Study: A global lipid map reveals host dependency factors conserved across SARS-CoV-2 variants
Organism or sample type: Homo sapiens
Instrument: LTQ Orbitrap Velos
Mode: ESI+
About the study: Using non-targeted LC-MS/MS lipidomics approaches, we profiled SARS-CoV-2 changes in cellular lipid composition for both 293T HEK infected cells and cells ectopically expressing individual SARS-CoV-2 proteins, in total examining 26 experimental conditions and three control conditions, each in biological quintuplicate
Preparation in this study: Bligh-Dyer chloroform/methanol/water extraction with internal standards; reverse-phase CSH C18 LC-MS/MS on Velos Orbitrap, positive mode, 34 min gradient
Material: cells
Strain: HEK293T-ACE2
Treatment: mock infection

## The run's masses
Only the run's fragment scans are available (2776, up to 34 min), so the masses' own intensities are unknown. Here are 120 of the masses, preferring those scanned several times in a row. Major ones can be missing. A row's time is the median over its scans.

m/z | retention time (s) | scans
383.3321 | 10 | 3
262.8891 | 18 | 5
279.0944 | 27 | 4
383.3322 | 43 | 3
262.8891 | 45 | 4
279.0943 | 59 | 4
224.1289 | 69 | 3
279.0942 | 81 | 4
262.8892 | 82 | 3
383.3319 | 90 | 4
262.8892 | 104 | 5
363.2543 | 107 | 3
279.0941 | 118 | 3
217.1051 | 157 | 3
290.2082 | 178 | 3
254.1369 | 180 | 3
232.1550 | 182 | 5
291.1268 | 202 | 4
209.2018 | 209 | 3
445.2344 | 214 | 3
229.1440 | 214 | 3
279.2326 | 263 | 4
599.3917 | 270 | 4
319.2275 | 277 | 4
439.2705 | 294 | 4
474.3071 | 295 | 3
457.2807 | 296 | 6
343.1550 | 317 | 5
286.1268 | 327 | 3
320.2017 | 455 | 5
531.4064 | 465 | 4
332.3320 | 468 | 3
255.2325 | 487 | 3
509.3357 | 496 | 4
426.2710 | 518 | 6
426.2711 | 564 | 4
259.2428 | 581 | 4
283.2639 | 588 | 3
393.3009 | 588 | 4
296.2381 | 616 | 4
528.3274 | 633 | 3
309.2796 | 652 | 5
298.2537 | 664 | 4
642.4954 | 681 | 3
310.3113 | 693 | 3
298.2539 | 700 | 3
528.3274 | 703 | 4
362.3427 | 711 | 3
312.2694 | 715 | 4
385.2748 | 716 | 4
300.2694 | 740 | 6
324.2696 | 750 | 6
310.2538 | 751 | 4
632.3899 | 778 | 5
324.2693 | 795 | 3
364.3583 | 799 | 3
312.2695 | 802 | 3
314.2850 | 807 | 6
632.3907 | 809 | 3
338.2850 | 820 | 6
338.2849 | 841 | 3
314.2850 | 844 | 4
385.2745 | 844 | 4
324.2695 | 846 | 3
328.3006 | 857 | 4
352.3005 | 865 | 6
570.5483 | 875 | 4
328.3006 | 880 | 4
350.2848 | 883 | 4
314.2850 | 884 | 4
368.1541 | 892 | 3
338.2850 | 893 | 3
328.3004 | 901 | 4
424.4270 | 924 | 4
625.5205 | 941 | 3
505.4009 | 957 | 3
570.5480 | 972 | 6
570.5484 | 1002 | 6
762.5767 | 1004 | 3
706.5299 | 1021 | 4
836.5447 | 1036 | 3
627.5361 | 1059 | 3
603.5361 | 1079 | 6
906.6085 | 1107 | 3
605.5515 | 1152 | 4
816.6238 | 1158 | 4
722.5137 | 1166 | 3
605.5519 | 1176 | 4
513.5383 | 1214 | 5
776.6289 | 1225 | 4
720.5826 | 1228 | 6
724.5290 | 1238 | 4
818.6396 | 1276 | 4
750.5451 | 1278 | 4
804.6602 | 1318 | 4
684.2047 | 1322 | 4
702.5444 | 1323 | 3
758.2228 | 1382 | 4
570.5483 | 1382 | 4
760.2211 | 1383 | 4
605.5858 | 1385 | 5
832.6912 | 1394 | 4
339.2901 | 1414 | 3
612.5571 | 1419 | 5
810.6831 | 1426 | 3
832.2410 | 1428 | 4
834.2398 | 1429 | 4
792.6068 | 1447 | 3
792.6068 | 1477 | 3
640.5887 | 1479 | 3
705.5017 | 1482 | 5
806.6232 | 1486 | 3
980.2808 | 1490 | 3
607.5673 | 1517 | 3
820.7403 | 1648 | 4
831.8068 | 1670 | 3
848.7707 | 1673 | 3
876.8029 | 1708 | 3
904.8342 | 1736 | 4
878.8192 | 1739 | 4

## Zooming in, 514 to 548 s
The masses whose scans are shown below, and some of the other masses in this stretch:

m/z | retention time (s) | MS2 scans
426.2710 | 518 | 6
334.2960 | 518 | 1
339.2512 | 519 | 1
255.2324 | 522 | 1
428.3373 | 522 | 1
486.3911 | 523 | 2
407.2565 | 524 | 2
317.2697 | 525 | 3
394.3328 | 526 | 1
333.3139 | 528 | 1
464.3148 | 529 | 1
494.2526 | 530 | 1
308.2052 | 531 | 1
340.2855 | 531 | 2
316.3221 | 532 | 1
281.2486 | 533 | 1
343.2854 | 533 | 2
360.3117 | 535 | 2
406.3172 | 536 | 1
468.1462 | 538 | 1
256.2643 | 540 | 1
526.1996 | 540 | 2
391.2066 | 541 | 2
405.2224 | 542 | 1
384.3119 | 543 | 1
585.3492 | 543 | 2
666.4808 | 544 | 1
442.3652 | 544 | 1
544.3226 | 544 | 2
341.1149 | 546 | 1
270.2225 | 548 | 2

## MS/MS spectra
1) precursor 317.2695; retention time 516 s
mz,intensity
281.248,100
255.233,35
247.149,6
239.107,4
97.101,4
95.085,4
Ion C18H37O4+, likely [M+H]+ of C18H36O4; structure open. (p = 0.99).
Candidates for C18H36O4 [M+H]+, with the chance of each: 16% 9,10-Dihydroxystearic acid, CCCCCCCCC(O)C(O)CCCCCCCC(=O)O | 9% 2-hydroxyethyl 10-hydroxyhexadecanoate, CCCCCCC(O)CCCCCCCCC(=O)OCCO | 4% O=C(CCCCCCCCCCCCCCCO)OCCO (in silico) | 71% something else

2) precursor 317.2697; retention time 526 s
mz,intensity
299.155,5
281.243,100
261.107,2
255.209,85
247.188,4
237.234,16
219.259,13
Ion formula probably C18H37O4+. This scan alone may not settle the call. Some main peaks are unassigned, so the spectrum may be mixed.

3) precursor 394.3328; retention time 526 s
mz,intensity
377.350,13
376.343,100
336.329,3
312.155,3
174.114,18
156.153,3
Ion formula probably C24H44NO3+. This scan alone may not settle the call. Some main peaks are unassigned, so the spectrum may be mixed.

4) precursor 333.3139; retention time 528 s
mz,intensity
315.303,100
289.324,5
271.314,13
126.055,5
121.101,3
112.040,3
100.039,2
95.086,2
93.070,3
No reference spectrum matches. Formula candidates: C21H42NaO+ 0.16. Losses from the precursor: H2O to 315.303.

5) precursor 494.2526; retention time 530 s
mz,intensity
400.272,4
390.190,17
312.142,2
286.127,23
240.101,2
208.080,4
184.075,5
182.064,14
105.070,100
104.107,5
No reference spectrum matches. Formula: undetermined. By mass alone: 105.070 C8H9+, 104.107 C5H14NO+.

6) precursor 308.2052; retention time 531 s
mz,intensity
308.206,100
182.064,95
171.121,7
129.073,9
Ion formula probably C18H30NOS+. (p = 0.68)

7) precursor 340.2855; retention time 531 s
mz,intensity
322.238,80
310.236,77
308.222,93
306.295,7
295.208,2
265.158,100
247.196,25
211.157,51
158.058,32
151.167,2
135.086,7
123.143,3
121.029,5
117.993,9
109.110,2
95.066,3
Ion formula probably C20H38NO3+. Some main peaks are unassigned, so the spectrum may be mixed.

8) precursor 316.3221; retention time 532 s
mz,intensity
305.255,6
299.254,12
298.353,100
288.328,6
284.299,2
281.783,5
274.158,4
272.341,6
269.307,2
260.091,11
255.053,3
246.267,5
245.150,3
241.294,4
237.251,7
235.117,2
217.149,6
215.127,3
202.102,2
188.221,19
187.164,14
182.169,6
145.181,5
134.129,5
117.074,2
Ion formula probably C19H42NO2+. Some main peaks are unassigned, so the spectrum may be mixed.

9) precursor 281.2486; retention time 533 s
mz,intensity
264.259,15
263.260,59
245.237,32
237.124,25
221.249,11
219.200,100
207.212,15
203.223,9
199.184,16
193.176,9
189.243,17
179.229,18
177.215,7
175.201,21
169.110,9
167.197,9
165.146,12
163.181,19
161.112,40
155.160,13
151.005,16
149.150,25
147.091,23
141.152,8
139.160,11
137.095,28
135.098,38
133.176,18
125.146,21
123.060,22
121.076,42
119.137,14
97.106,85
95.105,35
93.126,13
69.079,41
The ion is C18H33O2+. This scan alone may not settle the call. Some main peaks are unassigned, so the spectrum may be mixed.

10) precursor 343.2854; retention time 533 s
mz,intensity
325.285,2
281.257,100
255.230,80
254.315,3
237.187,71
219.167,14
The ion is C20H39O4+. This scan alone may not settle the call. Some main peaks are unassigned, so the spectrum may be mixed.

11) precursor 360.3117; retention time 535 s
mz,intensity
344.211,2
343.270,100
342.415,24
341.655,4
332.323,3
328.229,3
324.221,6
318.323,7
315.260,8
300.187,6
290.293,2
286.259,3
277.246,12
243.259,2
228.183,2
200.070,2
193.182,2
The ion is C20H42NO4+. Another ion of the same compound would help confirm this.

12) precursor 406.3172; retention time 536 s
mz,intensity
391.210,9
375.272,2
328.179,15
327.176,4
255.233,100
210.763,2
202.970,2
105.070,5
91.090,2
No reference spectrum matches. Formula candidates: C21H44NO6+ 0.20.

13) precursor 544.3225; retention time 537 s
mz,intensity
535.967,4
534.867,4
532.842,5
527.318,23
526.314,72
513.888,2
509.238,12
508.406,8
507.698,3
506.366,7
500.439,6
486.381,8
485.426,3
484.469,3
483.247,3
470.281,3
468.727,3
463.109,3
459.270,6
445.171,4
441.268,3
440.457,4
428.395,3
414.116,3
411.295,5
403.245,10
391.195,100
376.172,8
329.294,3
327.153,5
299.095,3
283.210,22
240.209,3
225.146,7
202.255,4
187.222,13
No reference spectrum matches. Formula: undetermined.

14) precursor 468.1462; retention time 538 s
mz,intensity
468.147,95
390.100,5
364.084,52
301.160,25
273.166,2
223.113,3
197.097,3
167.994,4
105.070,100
Ion formula probably C29H26NOS2+. (p = 0.60)

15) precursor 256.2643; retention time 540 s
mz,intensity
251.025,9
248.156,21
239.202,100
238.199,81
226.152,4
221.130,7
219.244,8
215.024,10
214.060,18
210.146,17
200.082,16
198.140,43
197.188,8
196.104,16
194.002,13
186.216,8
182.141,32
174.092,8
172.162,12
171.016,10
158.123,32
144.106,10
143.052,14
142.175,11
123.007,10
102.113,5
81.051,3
Ion formula probably C16H34NO+. Some main peaks are unassigned, so the spectrum may be mixed.

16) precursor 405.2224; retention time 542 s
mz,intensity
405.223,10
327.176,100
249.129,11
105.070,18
Ion formula probably C30H29O+. (p = 0.67)

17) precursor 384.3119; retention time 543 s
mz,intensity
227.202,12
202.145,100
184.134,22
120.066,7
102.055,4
The ion is C22H42NO4+. (p = 0.98)

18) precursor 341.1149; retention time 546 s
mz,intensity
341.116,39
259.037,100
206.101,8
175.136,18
Ion C19H21N2S2+, likely [M+H]+ of C19H20N2S2; structure open. (p = 0.98).
Candidates for C19H20N2S2 [M+H]+, with the chance of each: 16% c1ccc2sc(Sc3ccc(NC4CCCCC4)cc3)nc2c1 (in silico) | 84% something else

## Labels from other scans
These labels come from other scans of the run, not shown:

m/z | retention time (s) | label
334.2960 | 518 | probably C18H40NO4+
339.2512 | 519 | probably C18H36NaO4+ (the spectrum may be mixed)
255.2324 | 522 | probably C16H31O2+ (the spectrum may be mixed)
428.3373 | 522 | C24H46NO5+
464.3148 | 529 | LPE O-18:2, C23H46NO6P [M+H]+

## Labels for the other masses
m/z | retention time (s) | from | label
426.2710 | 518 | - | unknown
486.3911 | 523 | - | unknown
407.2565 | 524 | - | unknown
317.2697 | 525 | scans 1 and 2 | probably C18H36O4 [M+H]+
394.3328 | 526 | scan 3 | tentatively C24H44NO3+ (the spectrum may be mixed)
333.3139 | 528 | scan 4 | unknown
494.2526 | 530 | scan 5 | unknown
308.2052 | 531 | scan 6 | tentatively C18H30NOS+
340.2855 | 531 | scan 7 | tentatively C20H38NO3+ (the spectrum may be mixed)
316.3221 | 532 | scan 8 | tentatively C19H42NO2+ (the spectrum may be mixed)
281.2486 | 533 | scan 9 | probably C18H33O2+ (the spectrum may be mixed)
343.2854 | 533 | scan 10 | probably C20H39O4+ (the spectrum may be mixed)
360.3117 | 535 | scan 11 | probably C20H42NO4+
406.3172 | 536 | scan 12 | unknown
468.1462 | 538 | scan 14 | tentatively C29H26NOS2+
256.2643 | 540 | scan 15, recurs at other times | tentatively C16H34NO+ (the spectrum may be mixed) (perhaps background, or a peak's tail)
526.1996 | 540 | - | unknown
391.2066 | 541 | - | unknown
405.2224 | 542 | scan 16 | tentatively C30H29O+
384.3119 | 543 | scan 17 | C22H42NO4+
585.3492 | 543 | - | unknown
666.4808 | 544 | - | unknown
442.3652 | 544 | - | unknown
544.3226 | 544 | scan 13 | unknown
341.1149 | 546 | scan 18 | probably C19H20N2S2 [M+H]+
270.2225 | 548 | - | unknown